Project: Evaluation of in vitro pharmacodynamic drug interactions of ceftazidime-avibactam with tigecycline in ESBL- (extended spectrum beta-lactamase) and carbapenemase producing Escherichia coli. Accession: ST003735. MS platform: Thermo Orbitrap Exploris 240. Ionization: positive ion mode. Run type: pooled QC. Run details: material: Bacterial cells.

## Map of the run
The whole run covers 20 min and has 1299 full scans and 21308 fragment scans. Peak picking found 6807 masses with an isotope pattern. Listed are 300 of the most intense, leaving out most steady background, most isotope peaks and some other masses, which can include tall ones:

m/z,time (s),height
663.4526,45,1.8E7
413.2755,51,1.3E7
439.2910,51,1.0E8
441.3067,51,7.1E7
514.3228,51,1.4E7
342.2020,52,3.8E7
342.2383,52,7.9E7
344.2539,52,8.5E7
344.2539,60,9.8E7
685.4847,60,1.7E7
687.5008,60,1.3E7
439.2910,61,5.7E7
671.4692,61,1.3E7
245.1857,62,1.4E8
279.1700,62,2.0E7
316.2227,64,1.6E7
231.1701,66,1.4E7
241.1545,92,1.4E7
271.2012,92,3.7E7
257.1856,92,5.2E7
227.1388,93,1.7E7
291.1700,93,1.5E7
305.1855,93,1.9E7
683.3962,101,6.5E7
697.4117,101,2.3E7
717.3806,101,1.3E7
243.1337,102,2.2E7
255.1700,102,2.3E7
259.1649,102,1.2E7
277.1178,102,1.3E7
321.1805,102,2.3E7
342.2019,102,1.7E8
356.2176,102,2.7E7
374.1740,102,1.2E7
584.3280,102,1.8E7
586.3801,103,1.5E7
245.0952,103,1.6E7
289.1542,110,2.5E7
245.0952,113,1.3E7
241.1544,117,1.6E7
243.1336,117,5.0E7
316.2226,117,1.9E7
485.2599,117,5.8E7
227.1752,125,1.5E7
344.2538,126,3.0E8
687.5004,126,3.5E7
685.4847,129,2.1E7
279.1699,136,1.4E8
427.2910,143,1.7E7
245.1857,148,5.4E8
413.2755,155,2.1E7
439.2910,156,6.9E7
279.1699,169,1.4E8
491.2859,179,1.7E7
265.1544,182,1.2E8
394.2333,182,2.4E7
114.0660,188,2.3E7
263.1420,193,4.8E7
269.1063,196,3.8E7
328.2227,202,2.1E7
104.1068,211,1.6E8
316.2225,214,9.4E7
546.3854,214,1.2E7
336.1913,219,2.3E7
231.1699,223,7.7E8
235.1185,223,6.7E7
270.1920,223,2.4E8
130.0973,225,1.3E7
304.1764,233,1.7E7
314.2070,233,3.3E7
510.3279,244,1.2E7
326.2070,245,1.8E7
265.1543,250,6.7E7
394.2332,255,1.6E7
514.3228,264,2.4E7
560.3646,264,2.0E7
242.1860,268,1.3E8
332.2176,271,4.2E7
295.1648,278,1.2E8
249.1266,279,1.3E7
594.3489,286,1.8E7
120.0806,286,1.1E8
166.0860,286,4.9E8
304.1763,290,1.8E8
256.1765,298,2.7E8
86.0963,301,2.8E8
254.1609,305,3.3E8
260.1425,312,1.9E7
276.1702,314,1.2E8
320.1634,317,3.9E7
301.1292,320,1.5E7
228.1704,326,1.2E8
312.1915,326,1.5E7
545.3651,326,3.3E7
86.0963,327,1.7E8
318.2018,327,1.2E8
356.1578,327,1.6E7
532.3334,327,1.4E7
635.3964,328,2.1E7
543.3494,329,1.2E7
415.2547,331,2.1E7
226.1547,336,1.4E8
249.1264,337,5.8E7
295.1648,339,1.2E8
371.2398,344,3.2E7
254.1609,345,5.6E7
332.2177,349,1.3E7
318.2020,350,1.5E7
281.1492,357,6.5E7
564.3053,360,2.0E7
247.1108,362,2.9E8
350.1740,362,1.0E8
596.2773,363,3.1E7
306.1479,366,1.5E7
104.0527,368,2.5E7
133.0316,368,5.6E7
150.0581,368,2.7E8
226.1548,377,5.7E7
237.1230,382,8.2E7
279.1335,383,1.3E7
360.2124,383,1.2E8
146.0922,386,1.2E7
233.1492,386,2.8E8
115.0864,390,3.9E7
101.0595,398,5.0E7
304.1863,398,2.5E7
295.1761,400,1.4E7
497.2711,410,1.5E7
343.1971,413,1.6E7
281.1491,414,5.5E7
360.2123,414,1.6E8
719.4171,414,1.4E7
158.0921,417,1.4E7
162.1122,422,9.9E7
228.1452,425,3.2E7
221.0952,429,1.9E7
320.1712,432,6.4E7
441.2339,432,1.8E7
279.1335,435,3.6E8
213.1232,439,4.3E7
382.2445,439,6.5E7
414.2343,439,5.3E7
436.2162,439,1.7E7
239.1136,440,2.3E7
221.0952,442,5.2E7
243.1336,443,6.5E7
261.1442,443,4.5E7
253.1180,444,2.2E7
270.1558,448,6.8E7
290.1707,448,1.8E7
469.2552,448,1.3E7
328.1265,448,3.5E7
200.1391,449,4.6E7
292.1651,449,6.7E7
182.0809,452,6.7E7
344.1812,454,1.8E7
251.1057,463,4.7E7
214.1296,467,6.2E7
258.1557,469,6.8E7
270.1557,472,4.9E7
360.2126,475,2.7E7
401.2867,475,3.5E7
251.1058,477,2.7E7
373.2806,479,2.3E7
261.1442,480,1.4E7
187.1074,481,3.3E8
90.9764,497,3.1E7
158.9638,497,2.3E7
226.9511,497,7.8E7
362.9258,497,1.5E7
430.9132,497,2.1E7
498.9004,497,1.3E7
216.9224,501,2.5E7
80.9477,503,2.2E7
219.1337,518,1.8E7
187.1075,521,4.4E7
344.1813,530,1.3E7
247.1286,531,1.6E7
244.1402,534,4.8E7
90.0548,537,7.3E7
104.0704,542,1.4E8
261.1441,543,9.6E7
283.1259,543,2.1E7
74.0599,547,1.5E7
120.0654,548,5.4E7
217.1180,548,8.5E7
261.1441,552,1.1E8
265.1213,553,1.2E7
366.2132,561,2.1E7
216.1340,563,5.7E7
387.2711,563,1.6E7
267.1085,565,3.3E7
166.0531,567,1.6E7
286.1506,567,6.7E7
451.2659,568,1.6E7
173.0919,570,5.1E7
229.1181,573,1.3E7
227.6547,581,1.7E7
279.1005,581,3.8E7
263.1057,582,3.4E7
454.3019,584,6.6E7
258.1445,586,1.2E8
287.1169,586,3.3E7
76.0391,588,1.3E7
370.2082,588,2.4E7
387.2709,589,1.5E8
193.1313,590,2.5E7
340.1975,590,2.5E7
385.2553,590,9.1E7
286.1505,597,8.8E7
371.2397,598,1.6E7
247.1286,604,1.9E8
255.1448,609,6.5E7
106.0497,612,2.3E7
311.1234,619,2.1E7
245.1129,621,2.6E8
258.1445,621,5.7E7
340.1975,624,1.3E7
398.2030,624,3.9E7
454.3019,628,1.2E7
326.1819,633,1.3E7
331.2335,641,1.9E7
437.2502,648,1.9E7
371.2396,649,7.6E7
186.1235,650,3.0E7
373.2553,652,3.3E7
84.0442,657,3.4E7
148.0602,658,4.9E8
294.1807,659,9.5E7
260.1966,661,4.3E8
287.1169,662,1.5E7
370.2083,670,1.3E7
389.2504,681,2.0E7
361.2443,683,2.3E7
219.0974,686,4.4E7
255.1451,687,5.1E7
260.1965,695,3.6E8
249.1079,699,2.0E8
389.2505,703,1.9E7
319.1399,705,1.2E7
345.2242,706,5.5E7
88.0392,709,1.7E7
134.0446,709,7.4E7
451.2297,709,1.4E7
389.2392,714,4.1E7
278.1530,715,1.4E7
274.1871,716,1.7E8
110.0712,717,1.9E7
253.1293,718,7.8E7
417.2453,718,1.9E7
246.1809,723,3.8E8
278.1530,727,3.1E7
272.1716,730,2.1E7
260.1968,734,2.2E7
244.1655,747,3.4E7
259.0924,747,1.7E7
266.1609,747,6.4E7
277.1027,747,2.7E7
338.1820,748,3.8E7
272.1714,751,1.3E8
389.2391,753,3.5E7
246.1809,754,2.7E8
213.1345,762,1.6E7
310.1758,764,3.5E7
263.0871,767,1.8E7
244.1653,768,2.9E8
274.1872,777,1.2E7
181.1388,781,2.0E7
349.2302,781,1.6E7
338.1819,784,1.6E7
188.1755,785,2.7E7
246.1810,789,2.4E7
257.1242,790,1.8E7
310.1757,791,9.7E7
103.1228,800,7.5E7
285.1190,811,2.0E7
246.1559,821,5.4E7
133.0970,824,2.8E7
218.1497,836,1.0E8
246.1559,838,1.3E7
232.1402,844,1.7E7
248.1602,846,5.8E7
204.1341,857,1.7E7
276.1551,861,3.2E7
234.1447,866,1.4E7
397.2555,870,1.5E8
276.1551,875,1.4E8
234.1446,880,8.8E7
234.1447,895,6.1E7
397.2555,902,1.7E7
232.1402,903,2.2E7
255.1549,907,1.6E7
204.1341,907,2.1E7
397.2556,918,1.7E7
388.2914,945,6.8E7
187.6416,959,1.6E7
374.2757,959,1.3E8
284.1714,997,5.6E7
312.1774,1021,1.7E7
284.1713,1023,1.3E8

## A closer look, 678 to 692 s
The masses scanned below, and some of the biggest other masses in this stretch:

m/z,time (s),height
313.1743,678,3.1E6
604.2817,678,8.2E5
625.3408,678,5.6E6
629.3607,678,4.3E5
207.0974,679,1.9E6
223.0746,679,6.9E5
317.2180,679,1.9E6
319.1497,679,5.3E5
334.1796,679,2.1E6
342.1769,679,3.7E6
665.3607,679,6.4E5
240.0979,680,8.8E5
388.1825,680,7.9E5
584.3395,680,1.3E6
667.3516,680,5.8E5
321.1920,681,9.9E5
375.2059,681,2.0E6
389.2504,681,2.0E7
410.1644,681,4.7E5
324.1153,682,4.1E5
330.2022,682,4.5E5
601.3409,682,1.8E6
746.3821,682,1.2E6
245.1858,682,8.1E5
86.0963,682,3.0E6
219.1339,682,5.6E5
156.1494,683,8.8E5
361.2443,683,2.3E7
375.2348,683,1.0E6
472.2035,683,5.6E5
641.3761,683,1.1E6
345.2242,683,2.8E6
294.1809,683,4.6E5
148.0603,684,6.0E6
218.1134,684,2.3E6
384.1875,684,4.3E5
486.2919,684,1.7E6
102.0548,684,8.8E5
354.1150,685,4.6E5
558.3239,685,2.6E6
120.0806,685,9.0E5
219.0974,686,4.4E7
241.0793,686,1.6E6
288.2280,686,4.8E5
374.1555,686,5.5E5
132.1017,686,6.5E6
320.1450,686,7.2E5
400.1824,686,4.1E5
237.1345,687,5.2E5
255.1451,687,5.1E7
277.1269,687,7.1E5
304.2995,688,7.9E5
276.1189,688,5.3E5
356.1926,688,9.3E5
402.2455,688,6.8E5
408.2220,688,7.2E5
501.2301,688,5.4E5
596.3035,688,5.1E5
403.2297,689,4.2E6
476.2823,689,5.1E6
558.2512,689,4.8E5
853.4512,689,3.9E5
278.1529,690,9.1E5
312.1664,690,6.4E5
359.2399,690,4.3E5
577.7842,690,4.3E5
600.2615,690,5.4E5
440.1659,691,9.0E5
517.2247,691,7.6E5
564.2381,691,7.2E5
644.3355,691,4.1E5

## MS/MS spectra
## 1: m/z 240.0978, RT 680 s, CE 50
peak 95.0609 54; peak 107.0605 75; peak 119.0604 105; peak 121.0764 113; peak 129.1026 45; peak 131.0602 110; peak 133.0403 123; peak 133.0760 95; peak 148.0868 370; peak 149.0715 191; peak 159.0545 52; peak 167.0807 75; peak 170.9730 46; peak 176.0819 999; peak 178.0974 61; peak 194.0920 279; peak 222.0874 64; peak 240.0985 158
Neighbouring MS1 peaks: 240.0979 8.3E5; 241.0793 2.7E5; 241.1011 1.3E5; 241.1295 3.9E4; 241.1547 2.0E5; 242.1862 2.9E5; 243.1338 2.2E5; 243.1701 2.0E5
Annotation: Likely formula C10H13N3O4 ([M+H]+, ion C10H14N3O4+). Likely class: Carboxylic acids and derivatives.
Annotated peaks: m/z 95.0609 C5H7N2+; m/z 107.0605 C6H7N2+; m/z 119.0604 C7H7N2+; m/z 121.0764 C7H9N2+; m/z 131.0602 C8H7N2+; m/z 133.0403 C7H5N2O+; m/z 133.0760 C8H9N2+; m/z 148.0868 C8H10N3+ (loss of C2H4O4); m/z 149.0715 C8H9N2O+ (loss of C2H5NO3); m/z 159.0545 C9H7N2O+; m/z 167.0807 C8H11N2O2+ (loss of C2H3NO2); m/z 176.0819 C9H10N3O+ (loss of CH2O2 + H2O); m/z 178.0974 C9H12N3O+ (loss of CH2O3); m/z 194.0920 C9H12N3O2+ (loss of CH2O2); m/z 222.0874 C10H12N3O3+ (loss of H2O); m/z 240.0985 C10H14N3O4+ (precursor)

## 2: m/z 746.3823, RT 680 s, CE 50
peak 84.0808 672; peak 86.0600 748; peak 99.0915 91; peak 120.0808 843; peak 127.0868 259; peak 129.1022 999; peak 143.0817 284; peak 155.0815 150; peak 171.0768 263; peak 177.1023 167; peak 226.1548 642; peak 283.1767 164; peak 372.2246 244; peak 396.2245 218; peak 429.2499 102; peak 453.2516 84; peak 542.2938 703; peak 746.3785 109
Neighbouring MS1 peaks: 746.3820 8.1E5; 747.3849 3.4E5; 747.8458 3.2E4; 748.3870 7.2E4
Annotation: Likely formula C34H51N9O10 ([M+H]+, ion C34H52N9O10+).
Annotated peaks: m/z 84.0808 C5H10N+; m/z 86.0600 C4H8NO+; m/z 99.0915 C5H11N2+; m/z 120.0808 C8H10N+; m/z 127.0868 C6H11N2O+; m/z 129.1022 C6H13N2O+; m/z 143.0817 C6H11N2O2+; m/z 155.0815 C7H11N2O2+; m/z 171.0768 C7H11N2O3+; m/z 177.1023 C10H13N2O+; m/z 226.1548 C11H20N3O2+; m/z 283.1767 C13H23N4O3+; m/z 542.2938 C23H40N7O8+; m/z 746.3785 C34H52N9O10+ (precursor)
Ranked candidates for C34H51N9O10 [M+H]+: CC(NC(=O)CNC(=O)C(CCCCN)NC(=O)C1CCCN1C(=O)CNC(=O)C1CC(O)CN1C(=O)C(Cc1ccccc1)NC(=O)CN)C(=O)O (in silico): 0.15; none of these: 0.85

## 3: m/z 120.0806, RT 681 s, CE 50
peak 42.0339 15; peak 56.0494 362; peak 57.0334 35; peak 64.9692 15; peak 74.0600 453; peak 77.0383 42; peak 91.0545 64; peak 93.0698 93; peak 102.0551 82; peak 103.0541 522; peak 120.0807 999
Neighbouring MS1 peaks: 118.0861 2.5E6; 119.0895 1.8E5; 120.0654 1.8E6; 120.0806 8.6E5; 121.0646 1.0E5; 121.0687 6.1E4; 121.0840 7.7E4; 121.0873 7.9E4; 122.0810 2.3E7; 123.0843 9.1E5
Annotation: Ion formula C8H10N+; adduct and structure open. Possibly formed in the source.
Annotated peaks: m/z 56.0494 C3H6N+ (loss of C5H4); m/z 77.0383 C6H5+ (loss of C2H5N); m/z 91.0545 C7H7+ (loss of CH3N); m/z 93.0698 C7H9+ (loss of HCN); m/z 103.0541 C8H7+ (loss of NH3); m/z 120.0807 C8H10N+ (precursor)

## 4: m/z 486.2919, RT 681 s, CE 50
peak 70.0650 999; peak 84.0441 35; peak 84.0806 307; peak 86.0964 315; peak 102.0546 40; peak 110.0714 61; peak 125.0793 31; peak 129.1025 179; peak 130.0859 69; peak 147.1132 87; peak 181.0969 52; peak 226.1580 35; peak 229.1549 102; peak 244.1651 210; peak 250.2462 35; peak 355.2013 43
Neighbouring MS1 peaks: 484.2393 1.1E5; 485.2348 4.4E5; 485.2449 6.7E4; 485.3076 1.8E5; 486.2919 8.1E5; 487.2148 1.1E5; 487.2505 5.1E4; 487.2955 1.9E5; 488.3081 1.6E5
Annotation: Likely formula C22H39N5O7 ([M+H]+, ion C22H40N5O7+).
Annotated peaks: m/z 70.0650 C4H8N+; m/z 84.0806 C5H10N+; m/z 86.0964 C5H12N+; m/z 110.0714 C5H8N3+; m/z 129.1025 C6H13N2O+; m/z 130.0859 C6H12NO2+; m/z 147.1132 C6H15N2O2+; m/z 181.0969 C9H13N2O2+; m/z 229.1549 C11H21N2O3+; m/z 244.1651 C11H22N3O3+; m/z 355.2013 C21H27N2O3+

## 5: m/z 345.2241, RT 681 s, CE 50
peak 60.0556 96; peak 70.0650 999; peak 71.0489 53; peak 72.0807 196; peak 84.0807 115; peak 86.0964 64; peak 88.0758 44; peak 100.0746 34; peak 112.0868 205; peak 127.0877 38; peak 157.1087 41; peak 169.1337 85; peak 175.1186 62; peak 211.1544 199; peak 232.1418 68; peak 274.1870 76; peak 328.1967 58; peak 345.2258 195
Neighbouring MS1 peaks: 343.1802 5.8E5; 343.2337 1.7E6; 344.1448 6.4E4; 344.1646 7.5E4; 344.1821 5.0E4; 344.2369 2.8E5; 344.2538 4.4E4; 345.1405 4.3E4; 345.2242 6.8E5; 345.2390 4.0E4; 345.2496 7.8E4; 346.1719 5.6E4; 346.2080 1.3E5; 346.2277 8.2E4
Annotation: Likely formula C14H28N6O4 ([M+H]+, ion C14H29N6O4+). Likely class: Polypeptides.
Annotated peaks: m/z 70.0650 C4H8N+; m/z 71.0489 C4H7O+; m/z 72.0807 C4H10N+; m/z 84.0807 C5H10N+; m/z 86.0964 C5H12N+; m/z 88.0758 C4H10NO+; m/z 112.0868 C5H10N3+; m/z 157.1087 C6H13N4O+; m/z 169.1337 C9H17N2O+; m/z 175.1186 C6H15N4O2+; m/z 211.1544 C10H19N4O+; m/z 274.1870 C11H24N5O3+ (loss of C3H5NO); m/z 328.1967 C14H26N5O4+ (loss of NH3); m/z 345.2258 C14H29N6O4+ (precursor)
Ranked candidates for C14H28N6O4 [M+H]+: Arg-Val-Ala, CC(NC(=O)C(NC(=O)C(N)CCCN=C(N)N)C(C)C)C(=O)O: 0.49; none of these: 0.51

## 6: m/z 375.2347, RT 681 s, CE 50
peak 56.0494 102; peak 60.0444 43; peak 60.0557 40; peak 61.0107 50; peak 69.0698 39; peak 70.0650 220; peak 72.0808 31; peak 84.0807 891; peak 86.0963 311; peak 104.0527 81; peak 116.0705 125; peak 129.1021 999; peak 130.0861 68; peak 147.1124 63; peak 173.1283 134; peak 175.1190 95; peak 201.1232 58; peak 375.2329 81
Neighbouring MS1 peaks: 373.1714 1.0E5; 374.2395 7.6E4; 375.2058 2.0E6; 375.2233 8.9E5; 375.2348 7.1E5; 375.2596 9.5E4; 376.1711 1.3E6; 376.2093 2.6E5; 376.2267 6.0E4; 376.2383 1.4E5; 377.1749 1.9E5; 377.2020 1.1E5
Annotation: Likely formula C15H30N6O5 ([M+H]+, ion C15H31N6O5+).
Annotated peaks: m/z 56.0494 C3H6N+; m/z 60.0444 C2H6NO+; m/z 70.0650 C4H8N+; m/z 84.0807 C5H10N+; m/z 86.0963 C5H12N+; m/z 116.0705 C5H10NO2+; m/z 129.1021 C6H13N2O+; m/z 130.0861 C6H12NO2+; m/z 147.1124 C6H15N2O2+; m/z 173.1283 C8H17N2O2+; m/z 175.1190 C6H15N4O2+; m/z 201.1232 C9H17N2O3+; m/z 375.2329 C15H31N6O5+ (precursor)

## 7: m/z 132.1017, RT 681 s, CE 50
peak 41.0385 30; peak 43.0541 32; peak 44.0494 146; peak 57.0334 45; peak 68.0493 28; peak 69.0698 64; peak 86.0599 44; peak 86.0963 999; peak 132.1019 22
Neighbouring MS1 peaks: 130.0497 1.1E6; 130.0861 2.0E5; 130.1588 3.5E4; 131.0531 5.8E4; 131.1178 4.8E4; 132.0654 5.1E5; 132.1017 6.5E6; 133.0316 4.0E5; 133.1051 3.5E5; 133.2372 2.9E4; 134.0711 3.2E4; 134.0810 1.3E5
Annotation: Level 3: C6H13NO2 | [M+H]+ | Leucine or isomer | CC(C)CC(N)C(=O)O Ambiguous: Norleucine (CCCCC(N)C(=O)O) fits too.
Annotated peaks: m/z 41.0385 C3H5+ (loss of C3H9NO2); m/z 43.0541 C3H7+ (loss of C3H7NO2); m/z 44.0494 C2H6N+ (loss of C4H8O2); m/z 69.0698 C5H9+ (loss of CH5NO2); m/z 86.0963 C5H12N+ (loss of CH2O2); m/z 132.1019 C6H14NO2+ (precursor)

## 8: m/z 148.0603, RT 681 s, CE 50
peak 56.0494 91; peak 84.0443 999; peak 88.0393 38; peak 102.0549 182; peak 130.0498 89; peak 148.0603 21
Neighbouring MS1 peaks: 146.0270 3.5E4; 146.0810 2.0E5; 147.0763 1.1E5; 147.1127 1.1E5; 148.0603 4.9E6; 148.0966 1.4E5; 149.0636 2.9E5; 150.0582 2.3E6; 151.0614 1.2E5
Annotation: Neutral formula C5H9NO4 ([M+H]+); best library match glutamic acid, SMILES NC(CCC(=O)O)C(=O)O. Isomers are not excluded.
Annotated peaks: m/z 56.0494 C3H6N+ (loss of C2H4O4); m/z 84.0443 C4H6NO+ (loss of CH2O2 + H2O); m/z 102.0549 C4H8NO2+ (loss of CH2O2); m/z 130.0498 C5H8NO3+ (loss of H2O); m/z 148.0603 C5H10NO4+ (precursor)

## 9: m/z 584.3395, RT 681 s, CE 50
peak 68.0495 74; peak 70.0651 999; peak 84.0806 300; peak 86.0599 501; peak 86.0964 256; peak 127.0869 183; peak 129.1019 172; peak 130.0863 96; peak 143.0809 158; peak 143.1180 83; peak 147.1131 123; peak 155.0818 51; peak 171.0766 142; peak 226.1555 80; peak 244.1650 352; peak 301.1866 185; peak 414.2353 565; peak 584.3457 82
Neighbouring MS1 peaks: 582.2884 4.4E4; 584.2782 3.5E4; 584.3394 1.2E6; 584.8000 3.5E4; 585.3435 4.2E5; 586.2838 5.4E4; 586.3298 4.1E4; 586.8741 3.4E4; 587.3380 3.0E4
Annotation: Likely formula C26H45N7O8 ([M+H]+, ion C26H46N7O8+).
Annotated peaks: m/z 68.0495 C4H6N+; m/z 70.0651 C4H8N+; m/z 84.0806 C5H10N+; m/z 86.0599 C4H8NO+; m/z 86.0964 C5H12N+; m/z 127.0869 C6H11N2O+; m/z 129.1019 C6H13N2O+; m/z 130.0863 C6H12NO2+; m/z 143.0809 C6H11N2O2+; m/z 143.1180 C7H15N2O+; m/z 147.1131 C6H15N2O2+; m/z 155.0818 C7H11N2O2+; m/z 171.0766 C7H11N2O3+; m/z 226.1555 C11H20N3O2+; m/z 244.1650 C11H22N3O3+; m/z 301.1866 C13H25N4O4+; m/z 414.2353 C18H32N5O6+; m/z 584.3457 C26H46N7O8+ (precursor)

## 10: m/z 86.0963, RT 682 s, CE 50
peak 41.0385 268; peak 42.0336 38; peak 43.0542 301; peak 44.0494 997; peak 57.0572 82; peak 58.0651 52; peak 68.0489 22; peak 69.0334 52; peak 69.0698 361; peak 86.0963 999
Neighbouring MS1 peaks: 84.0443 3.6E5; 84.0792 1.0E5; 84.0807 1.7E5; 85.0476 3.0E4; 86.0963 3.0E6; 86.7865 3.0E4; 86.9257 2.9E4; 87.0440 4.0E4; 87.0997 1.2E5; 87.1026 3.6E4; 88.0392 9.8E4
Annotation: Ion formula C5H12N+; adduct and structure open. Possibly formed in the source.
Annotated peaks: m/z 41.0385 C3H5+ (loss of C2H7N); m/z 43.0542 C3H7+ (loss of C2H5N); m/z 44.0494 C2H6N+ (loss of C3H6); m/z 58.0651 C3H8N+ (loss of C2H4); m/z 69.0698 C5H9+ (loss of NH3); m/z 86.0963 C5H12N+ (precursor)

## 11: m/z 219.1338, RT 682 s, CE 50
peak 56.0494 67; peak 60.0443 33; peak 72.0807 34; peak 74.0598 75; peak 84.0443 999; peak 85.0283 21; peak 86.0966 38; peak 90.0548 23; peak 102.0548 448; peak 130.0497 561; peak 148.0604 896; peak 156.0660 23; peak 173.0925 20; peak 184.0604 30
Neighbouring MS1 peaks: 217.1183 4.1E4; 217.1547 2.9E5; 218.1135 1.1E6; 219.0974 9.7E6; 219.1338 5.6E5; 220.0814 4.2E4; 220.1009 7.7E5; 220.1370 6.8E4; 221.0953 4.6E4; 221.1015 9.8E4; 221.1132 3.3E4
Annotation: Likely formula C9H18N2O4 ([M+H]+, ion C9H19N2O4+).
Annotated peaks: m/z 56.0494 C3H6N+; m/z 74.0598 C3H8NO+; m/z 84.0443 C4H6NO+; m/z 102.0548 C4H8NO2+; m/z 130.0497 C5H8NO3+ (loss of C4H11NO); m/z 148.0604 C5H10NO4+ (loss of C4H9N)

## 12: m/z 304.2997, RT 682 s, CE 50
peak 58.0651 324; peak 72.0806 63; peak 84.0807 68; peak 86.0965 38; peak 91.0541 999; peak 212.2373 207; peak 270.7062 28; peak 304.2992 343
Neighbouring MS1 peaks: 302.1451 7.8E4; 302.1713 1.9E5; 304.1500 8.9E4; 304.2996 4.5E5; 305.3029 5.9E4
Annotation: Ion formula C21H38N+; adduct and structure open.
Annotated peaks: m/z 58.0651 C3H8N+; m/z 72.0806 C4H10N+; m/z 84.0807 C5H10N+; m/z 91.0541 C7H7+; m/z 212.2373 C14H30N+ (loss of C7H8); m/z 304.2992 C21H38N+ (precursor)

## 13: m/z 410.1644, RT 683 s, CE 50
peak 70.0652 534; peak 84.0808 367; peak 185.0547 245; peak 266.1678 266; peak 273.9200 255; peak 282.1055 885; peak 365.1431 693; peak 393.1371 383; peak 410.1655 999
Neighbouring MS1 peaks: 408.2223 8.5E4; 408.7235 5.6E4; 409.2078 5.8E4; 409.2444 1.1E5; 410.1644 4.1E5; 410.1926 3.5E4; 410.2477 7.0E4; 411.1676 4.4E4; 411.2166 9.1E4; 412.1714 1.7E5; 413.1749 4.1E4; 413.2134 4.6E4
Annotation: Likely formula C15H25N5O7 ([M+Na]+, ion C15H25N5NaO7+).
Annotated peaks: m/z 70.0652 C4H8N+; m/z 84.0808 C5H10N+; m/z 185.0547 C7H9N2O4+; m/z 282.1055 C10H17N3NaO5+; m/z 365.1431 C14H22N4NaO6+ (loss of CH3NO); m/z 393.1371 C15H22N4NaO7+ (loss of NH3); m/z 410.1655 C15H25N5NaO7+ (precursor)

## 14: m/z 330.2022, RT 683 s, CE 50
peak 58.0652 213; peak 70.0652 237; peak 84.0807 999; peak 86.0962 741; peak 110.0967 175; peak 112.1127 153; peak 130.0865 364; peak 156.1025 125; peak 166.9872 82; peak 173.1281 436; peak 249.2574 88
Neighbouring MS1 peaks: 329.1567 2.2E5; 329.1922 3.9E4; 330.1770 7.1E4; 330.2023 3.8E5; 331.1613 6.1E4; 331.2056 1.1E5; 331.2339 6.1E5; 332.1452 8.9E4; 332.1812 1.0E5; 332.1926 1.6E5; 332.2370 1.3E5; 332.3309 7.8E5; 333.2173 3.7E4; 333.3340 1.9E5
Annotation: Ion formula C15H28N3O5+; adduct and structure open.
Annotated peaks: m/z 58.0652 C3H8N+; m/z 70.0652 C4H8N+; m/z 84.0807 C5H10N+; m/z 86.0962 C5H12N+; m/z 110.0967 C7H12N+; m/z 112.1127 C7H14N+; m/z 130.0865 C6H12NO2+; m/z 156.1025 C8H14NO2+; m/z 173.1281 C8H17N2O2+

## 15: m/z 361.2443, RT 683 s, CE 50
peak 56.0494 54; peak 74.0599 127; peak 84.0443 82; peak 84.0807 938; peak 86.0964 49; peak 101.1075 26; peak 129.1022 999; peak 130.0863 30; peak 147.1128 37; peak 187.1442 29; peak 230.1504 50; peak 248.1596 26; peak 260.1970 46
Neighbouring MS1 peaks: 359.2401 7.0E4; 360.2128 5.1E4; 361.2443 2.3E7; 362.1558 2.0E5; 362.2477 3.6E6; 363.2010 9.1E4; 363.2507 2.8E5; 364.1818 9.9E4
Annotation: Likely formula C16H32N4O5 ([M+H]+, ion C16H33N4O5+).
Annotated peaks: m/z 56.0494 C3H6N+; m/z 74.0599 C3H8NO+; m/z 84.0443 C4H6NO+; m/z 84.0807 C5H10N+; m/z 86.0964 C5H12N+; m/z 129.1022 C6H13N2O+; m/z 230.1504 C10H20N3O3+; m/z 260.1970 C12H26N3O3+
Ranked candidates for C16H32N4O5 [M+H]+: Thr-Lys-Leu, CC(C)CC(NC(=O)C(CCCCN)NC(=O)C(N)C(C)O)C(=O)O: 0.27; Thr-Lys-Ile, CCC(C)C(NC(=O)C(CCCCN)NC(=O)C(N)C(C)O)C(=O)O: 0.05; none of these: 0.68

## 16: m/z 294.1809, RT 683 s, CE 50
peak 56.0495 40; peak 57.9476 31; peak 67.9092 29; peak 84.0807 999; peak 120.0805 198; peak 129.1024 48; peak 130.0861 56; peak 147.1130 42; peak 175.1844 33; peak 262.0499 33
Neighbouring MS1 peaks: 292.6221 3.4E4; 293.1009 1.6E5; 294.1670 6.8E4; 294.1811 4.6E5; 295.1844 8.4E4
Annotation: Ion formula C15H24N3O3+; adduct and structure open.
Annotated peaks: m/z 56.0495 C3H6N+; m/z 84.0807 C5H10N+; m/z 120.0805 C8H10N+; m/z 129.1024 C6H13N2O+; m/z 130.0861 C6H12NO2+; m/z 147.1130 C6H15N2O2+

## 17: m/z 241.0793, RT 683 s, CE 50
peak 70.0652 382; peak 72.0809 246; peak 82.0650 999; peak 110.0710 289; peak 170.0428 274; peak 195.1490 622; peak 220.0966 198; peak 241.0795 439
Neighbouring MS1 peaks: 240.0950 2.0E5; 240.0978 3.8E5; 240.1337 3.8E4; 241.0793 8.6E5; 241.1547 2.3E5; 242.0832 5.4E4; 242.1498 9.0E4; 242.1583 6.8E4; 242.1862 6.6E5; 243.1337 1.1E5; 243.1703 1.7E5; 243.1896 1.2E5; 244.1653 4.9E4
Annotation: Ion formula C8H14N2NaO5+; adduct and structure open.
Annotated peaks: m/z 70.0652 C4H8N+; m/z 72.0809 C4H10N+; m/z 82.0650 C5H8N+; m/z 170.0428 C5H9NNaO4+ (loss of C3H5NO); m/z 241.0795 C8H14N2NaO5+ (precursor)
Ranked candidates for C8H14N2O5 [M+Na]+: Alanine glutamate, CC(N)C(=O)NC(CCC(=O)O)C(=O)O: 0.24; none of these: 0.76

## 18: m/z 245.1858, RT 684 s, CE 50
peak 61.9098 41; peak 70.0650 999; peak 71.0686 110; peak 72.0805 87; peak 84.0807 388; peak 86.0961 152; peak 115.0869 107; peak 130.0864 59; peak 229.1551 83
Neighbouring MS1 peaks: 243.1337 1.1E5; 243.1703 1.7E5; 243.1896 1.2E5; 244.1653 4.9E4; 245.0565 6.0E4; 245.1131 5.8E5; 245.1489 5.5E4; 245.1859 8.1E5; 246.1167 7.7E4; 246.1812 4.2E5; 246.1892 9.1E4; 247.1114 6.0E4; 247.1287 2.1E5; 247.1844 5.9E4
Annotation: Ion formula C12H25N2O3+; adduct and structure open. Likely class: Carboxylic acids and derivatives.
Annotated peaks: m/z 70.0650 C4H8N+; m/z 72.0805 C4H10N+; m/z 84.0807 C5H10N+; m/z 86.0961 C5H12N+; m/z 115.0869 C5H11N2O+; m/z 130.0864 C6H12NO2+; m/z 229.1551 C11H21N2O3+ (loss of CH4)
Ranked candidates for C12H24N2O3 [M+H]+: 6-amino-2-(hexanoylamino)hexanoic acid, CCCCCC(=O)NC(CCCCN)C(=O)O: 0.11; Ornithine-C7:0, CCCCCCC(=O)NC(CCCN)C(=O)O: 0.05; none of these: 0.84

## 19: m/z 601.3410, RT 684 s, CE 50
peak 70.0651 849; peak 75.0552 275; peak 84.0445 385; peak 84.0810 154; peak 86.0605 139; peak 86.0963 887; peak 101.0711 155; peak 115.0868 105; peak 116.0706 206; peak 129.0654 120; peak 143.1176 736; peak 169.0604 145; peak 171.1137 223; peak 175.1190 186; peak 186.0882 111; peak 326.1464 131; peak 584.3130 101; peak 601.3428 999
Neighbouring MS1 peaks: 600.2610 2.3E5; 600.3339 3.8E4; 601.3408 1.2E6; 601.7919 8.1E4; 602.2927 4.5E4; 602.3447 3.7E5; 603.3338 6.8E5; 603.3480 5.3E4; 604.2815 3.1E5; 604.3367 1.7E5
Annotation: Likely formula C24H44N10O8 ([M+H]+, ion C24H45N10O8+).
Annotated peaks: m/z 70.0651 C4H8N+; m/z 75.0552 C2H7N2O+; m/z 84.0445 C4H6NO+; m/z 84.0810 C5H10N+; m/z 86.0605 C4H8NO+; m/z 86.0963 C5H12N+; m/z 101.0711 C4H9N2O+; m/z 115.0868 C5H11N2O+; m/z 116.0706 C5H10NO2+; m/z 129.0654 C5H9N2O2+; m/z 143.1176 C7H15N2O+; m/z 169.0604 C7H9N2O3+; m/z 175.1190 C6H15N4O2+; m/z 584.3130 C24H42N9O8+ (loss of NH3); m/z 601.3428 C24H45N10O8+ (precursor)

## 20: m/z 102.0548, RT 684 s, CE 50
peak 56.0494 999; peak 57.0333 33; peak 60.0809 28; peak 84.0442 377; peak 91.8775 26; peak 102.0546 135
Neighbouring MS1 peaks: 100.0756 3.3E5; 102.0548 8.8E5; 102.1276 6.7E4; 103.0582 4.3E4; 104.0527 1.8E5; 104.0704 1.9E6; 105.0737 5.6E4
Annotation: Ion formula C4H8NO2+; adduct and structure open. Possibly formed in the source.
Annotated peaks: m/z 56.0494 C3H6N+ (loss of CH2O2); m/z 84.0442 C4H6NO+ (loss of H2O); m/z 102.0546 C4H8NO2+ (precursor)

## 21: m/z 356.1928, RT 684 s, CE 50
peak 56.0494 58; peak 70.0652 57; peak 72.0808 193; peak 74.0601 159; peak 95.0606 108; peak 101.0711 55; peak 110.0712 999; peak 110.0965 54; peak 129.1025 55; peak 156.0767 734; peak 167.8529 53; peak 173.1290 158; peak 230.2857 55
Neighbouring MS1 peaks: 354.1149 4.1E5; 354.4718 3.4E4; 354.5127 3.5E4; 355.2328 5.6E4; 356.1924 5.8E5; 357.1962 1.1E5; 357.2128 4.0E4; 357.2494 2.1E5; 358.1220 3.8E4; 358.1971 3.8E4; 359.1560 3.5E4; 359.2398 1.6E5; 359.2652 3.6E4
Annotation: Likely formula C15H25N5O5 ([M+H]+, ion C15H26N5O5+).
Annotated peaks: m/z 56.0494 C3H6N+; m/z 70.0652 C4H8N+; m/z 72.0808 C4H10N+; m/z 74.0601 C3H8NO+; m/z 95.0606 C5H7N2+; m/z 101.0711 C4H9N2O+; m/z 110.0712 C5H8N3+; m/z 110.0965 C7H12N+; m/z 129.1025 C6H13N2O+; m/z 156.0767 C6H10N3O2+; m/z 173.1290 C8H17N2O2+
Ranked candidates for C15H25N5O5 [M+H]+: CC(C)C(NC(=O)C(N)C(C)O)C(=O)NC(Cc1cnc[nH]1)C(=O)O: 0.47; none of these: 0.53

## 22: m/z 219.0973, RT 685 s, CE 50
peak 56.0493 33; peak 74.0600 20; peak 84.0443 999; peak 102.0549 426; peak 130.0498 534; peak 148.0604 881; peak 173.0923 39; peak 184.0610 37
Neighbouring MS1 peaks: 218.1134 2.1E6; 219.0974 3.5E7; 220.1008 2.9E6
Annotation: Likely Alanine glutamate, CC(N)C(=O)NC(CCC(=O)O)C(=O)O or a close isomer (C8H14N2O5, [M+H]+).
Annotated peaks: m/z 84.0443 C4H6NO+; m/z 102.0549 C4H8NO2+; m/z 130.0498 C5H8NO3+ (loss of C3H7NO2); m/z 148.0604 C5H10NO4+ (loss of C3H5NO)

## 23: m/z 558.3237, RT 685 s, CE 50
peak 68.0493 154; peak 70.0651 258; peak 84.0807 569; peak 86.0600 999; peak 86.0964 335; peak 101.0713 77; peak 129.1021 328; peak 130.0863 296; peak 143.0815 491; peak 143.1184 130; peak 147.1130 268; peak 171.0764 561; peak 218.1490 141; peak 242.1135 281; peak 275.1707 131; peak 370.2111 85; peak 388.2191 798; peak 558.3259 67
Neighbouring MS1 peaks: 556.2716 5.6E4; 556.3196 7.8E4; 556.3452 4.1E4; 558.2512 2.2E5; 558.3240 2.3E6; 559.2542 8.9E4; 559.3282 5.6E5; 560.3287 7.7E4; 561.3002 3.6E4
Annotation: Likely formula C24H43N7O8 ([M+H]+, ion C24H44N7O8+). Likely class: Carboxylic acids and derivatives.
Annotated peaks: m/z 68.0493 C4H6N+; m/z 70.0651 C4H8N+; m/z 84.0807 C5H10N+; m/z 86.0600 C4H8NO+; m/z 86.0964 C5H12N+; m/z 101.0713 C4H9N2O+; m/z 129.1021 C6H13N2O+; m/z 130.0863 C6H12NO2+; m/z 143.0815 C6H11N2O2+; m/z 143.1184 C7H15N2O+; m/z 147.1130 C6H15N2O2+; m/z 171.0764 C7H11N2O3+; m/z 218.1490 C9H20N3O3+; m/z 242.1135 C10H16N3O4+; m/z 275.1707 C11H23N4O4+; m/z 370.2111 C21H28N3O3+; m/z 388.2191 C16H30N5O6+; m/z 558.3259 C24H44N7O8+ (precursor)

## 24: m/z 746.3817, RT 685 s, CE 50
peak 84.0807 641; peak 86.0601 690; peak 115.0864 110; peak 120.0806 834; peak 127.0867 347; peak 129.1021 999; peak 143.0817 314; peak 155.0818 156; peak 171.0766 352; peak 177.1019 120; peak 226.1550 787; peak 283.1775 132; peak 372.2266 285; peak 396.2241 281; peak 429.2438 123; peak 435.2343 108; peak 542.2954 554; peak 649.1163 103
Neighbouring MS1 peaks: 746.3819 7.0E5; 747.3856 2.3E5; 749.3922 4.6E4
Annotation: Likely formula C34H51N9O10 ([M+H]+, ion C34H52N9O10+). Likely class: Carboxylic acids and derivatives.
Annotated peaks: m/z 84.0807 C5H10N+; m/z 86.0601 C4H8NO+; m/z 115.0864 C5H11N2O+; m/z 120.0806 C8H10N+; m/z 127.0867 C6H11N2O+; m/z 129.1021 C6H13N2O+; m/z 143.0817 C6H11N2O2+; m/z 155.0818 C7H11N2O2+; m/z 171.0766 C7H11N2O3+; m/z 177.1019 C10H13N2O+; m/z 226.1550 C11H20N3O2+; m/z 283.1775 C15H25NO4+•; m/z 372.2266 C19H28N6O2+•; m/z 429.2438 C17H37N2O10+
Ranked candidates for C34H51N9O10 [M+H]+: CC(NC(=O)CNC(=O)C(CCCCN)NC(=O)C1CCCN1C(=O)CNC(=O)C1CC(O)CN1C(=O)C(Cc1ccccc1)NC(=O)CN)C(=O)O (in silico): 0.15; none of these: 0.85

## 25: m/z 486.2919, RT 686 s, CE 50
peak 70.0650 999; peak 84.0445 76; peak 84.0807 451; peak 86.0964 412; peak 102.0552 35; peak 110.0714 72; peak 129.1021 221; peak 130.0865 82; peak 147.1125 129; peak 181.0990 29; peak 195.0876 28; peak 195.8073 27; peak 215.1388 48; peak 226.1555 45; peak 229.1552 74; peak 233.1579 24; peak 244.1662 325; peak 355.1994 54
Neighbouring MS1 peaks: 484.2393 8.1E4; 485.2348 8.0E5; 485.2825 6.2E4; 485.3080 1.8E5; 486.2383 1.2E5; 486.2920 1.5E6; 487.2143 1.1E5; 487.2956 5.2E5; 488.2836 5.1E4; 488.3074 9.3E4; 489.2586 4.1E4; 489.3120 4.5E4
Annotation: Likely formula C22H39N5O7 ([M+H]+, ion C22H40N5O7+). Likely class: Polypeptides.
Annotated peaks: m/z 70.0650 C4H8N+; m/z 84.0445 C4H6NO+; m/z 84.0807 C5H10N+; m/z 86.0964 C5H12N+; m/z 110.0714 C5H8N3+; m/z 129.1021 C6H13N2O+; m/z 130.0865 C6H12NO2+; m/z 147.1125 C6H15N2O2+; m/z 215.1388 C10H19N2O3+; m/z 226.1555 C11H20N3O2+; m/z 229.1552 C11H21N2O3+; m/z 244.1662 C11H22N3O3+

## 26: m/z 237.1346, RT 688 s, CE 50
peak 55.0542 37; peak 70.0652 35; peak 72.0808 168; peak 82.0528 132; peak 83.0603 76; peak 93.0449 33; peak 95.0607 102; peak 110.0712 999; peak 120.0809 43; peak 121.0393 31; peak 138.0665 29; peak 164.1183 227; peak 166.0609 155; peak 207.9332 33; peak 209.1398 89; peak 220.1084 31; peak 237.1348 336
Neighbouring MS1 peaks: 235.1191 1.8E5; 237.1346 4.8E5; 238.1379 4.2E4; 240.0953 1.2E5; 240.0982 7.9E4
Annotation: Ion formula C11H17N4O2+; adduct and structure open. Likely class: Carboxylic acids and derivatives.
Annotated peaks: m/z 72.0808 C4H10N+; m/z 83.0603 C4H7N2+; m/z 95.0607 C5H7N2+; m/z 110.0712 C5H8N3+; m/z 120.0809 C8H10N+; m/z 164.1183 C9H14N3+ (loss of C2H3NO2); m/z 166.0609 C7H8N3O2+ (loss of C4H9N); m/z 209.1398 C10H17N4O+ (loss of CO); m/z 237.1348 C11H17N4O2+ (precursor)

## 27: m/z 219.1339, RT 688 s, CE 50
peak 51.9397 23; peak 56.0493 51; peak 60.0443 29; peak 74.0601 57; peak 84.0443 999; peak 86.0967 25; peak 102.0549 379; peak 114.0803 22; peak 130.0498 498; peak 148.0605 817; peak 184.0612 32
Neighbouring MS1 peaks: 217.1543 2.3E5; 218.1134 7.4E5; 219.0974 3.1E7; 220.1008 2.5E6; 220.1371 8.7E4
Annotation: Likely formula C9H18N2O4 ([M+H]+, ion C9H19N2O4+). Likely class: Carboxylic acids and derivatives.
Annotated peaks: m/z 56.0493 C3H6N+; m/z 74.0601 C3H8NO+; m/z 84.0443 C4H6NO+; m/z 102.0549 C4H8NO2+; m/z 130.0498 C5H8NO3+ (loss of C4H11NO); m/z 148.0605 C5H10NO4+ (loss of C4H9N)

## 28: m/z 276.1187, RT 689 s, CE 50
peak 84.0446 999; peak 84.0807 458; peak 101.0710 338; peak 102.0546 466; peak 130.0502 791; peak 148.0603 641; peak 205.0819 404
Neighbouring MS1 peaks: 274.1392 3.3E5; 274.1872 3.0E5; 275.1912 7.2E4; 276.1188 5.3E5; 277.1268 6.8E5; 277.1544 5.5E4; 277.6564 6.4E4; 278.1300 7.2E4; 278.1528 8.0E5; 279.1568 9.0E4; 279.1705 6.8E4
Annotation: Ion formula C10H18N3O6+; adduct and structure open. Likely class: Carboxylic acids and derivatives.
Annotated peaks: m/z 84.0446 C4H6NO+; m/z 84.0807 C5H10N+; m/z 101.0710 C4H9N2O+; m/z 102.0546 C4H8NO2+; m/z 130.0502 C5H8NO3+; m/z 148.0603 C5H10NO4+; m/z 205.0819 C7H13N2O5+ (loss of C3H5NO)

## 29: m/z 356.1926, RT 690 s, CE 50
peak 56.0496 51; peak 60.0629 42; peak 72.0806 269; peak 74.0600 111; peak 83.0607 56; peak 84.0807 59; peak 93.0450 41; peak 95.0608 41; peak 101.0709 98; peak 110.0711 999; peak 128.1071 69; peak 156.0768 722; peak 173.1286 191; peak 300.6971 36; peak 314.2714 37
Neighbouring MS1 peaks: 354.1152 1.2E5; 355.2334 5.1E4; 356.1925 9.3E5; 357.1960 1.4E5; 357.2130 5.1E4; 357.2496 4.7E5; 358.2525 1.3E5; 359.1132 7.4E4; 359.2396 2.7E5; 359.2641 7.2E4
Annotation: Likely formula C15H25N5O5 ([M+H]+, ion C15H26N5O5+).
Annotated peaks: m/z 56.0496 C3H6N+; m/z 72.0806 C4H10N+; m/z 74.0600 C3H8NO+; m/z 83.0607 C4H7N2+; m/z 84.0807 C5H10N+; m/z 93.0450 C5H5N2+; m/z 95.0608 C5H7N2+; m/z 101.0709 C4H9N2O+; m/z 110.0711 C5H8N3+; m/z 128.1071 C7H14NO+; m/z 156.0768 C6H10N3O2+; m/z 173.1286 C8H17N2O2+
Ranked candidates for C15H25N5O5 [M+H]+: CC(C)C(NC(=O)C(N)C(C)O)C(=O)NC(Cc1cnc[nH]1)C(=O)O: 0.47; none of these: 0.53

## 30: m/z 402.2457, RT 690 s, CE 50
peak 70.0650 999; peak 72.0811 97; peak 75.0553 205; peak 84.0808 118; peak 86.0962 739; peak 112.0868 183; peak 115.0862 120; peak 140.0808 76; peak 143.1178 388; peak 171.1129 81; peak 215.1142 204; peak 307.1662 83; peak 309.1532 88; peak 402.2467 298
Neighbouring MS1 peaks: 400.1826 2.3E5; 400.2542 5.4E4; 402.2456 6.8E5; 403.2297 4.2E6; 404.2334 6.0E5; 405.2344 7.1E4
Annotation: Likely formula C16H31N7O5 ([M+H]+, ion C16H32N7O5+).
Annotated peaks: m/z 70.0650 C4H8N+; m/z 72.0811 C4H10N+; m/z 75.0553 C2H7N2O+; m/z 84.0808 C5H10N+; m/z 86.0962 C5H12N+; m/z 112.0868 C5H10N3+; m/z 115.0862 C5H11N2O+; m/z 140.0808 C6H10N3O+; m/z 143.1178 C7H15N2O+; m/z 171.1129 C8H15N2O2+; m/z 215.1142 C8H15N4O3+; m/z 402.2467 C16H32N7O5+ (precursor)

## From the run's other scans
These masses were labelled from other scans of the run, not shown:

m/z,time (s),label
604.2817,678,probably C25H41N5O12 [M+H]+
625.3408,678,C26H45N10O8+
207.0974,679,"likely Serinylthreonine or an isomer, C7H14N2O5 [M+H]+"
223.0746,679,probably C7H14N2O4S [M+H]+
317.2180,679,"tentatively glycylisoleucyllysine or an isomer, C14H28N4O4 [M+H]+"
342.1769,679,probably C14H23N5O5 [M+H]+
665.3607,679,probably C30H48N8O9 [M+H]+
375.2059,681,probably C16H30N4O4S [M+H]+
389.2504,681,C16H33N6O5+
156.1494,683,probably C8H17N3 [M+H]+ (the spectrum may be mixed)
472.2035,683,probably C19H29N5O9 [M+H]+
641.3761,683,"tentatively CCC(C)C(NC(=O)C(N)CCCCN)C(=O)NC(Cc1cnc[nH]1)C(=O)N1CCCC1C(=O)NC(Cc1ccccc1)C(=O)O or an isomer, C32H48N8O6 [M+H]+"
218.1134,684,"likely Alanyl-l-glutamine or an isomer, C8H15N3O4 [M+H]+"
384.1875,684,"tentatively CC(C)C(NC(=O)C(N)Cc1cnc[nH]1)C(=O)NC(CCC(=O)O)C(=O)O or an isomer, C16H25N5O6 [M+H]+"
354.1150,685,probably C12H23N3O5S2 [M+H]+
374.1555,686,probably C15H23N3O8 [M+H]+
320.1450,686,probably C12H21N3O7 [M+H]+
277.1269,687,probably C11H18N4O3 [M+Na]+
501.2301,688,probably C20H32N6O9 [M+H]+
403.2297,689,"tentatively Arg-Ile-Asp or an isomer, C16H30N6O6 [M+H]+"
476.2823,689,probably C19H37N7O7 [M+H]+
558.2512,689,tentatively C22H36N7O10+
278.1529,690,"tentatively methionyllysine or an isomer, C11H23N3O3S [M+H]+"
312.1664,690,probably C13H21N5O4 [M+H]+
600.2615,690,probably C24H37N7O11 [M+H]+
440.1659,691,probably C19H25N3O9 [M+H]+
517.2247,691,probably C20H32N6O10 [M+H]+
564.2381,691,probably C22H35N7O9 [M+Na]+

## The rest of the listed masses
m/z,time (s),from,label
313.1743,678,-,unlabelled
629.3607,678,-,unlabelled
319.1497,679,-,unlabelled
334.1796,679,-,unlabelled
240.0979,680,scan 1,probably C10H13N3O4 [M+H]+
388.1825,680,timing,probably [M+H]+ of the molecule that gives 410.1644 (C15H25N5O7)
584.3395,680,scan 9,probably C26H45N7O8 [M+H]+
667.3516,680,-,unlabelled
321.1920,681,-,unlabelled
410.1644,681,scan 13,probably C15H25N5O7 [M+Na]+
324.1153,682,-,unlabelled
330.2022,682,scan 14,C15H28N3O5+
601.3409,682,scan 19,probably C24H44N10O8 [M+H]+
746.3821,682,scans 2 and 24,probably C34H51N9O10 [M+H]+
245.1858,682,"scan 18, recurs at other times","C12H25N2O3+ (perhaps background, or a peak's tail)"
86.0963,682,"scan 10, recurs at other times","C5H12N+ (perhaps background, or a peak's tail)"
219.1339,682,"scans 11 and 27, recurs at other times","probably C9H18N2O4 [M+H]+ (perhaps background, or a peak's tail)"
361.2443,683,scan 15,probably C16H32N4O5 [M+H]+
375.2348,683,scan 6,probably C15H30N6O5 [M+H]+
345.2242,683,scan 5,probably C14H28N6O4 [M+H]+
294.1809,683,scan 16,C15H24N3O3+
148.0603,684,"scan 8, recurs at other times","putatively glutamic acid, C5H9NO4 [M+H]+ (perhaps background, or a peak's tail)"
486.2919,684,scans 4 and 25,probably C22H39N5O7 [M+H]+
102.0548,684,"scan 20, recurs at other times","C4H8NO2+ (perhaps background, or a peak's tail)"
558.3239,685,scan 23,probably C24H43N7O8 [M+H]+
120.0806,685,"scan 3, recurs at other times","C8H10N+ (perhaps background, or a peak's tail)"
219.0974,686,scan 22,"likely Alanine glutamate or an isomer, C8H14N2O5 [M+H]+"
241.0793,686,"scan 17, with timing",probably [M+Na]+ of the molecule that gives 219.0974 (likely Alanine glutamate or an isomer)
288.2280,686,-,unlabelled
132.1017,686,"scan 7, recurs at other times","tentatively Leucine or an isomer, C6H13NO2 [M+H]+ (perhaps background, or a peak's tail)"
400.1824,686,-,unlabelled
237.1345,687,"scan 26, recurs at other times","C11H17N4O2+ (perhaps background, or a peak's tail)"
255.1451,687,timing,probably [M+H]+ of the molecule that gives 277.1269 (C11H18N4O3)
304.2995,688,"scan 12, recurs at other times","C21H38N+ (perhaps background, or a peak's tail)"
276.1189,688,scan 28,C10H18N3O6+
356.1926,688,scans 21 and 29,probably C15H25N5O5 [M+H]+
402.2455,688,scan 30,probably C16H31N7O5 [M+H]+
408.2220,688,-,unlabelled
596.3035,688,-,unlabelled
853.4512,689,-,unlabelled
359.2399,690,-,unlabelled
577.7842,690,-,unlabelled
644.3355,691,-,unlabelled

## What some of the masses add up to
- At 681 s, 2 masses probably come from one molecule, C15H25N5O7: 410.1644 [M+Na]+ and 388.1825 [M+H]+.
- At 686 s, 2 masses probably come from one molecule, likely Alanine glutamate or an isomer (C8H14N2O5): 219.0974 [M+H]+ and 241.0793 [M+Na]+.
- At 687 s, 2 masses probably come from one molecule, C11H18N4O3: 277.1269 [M+Na]+ and 255.1451 [M+H]+.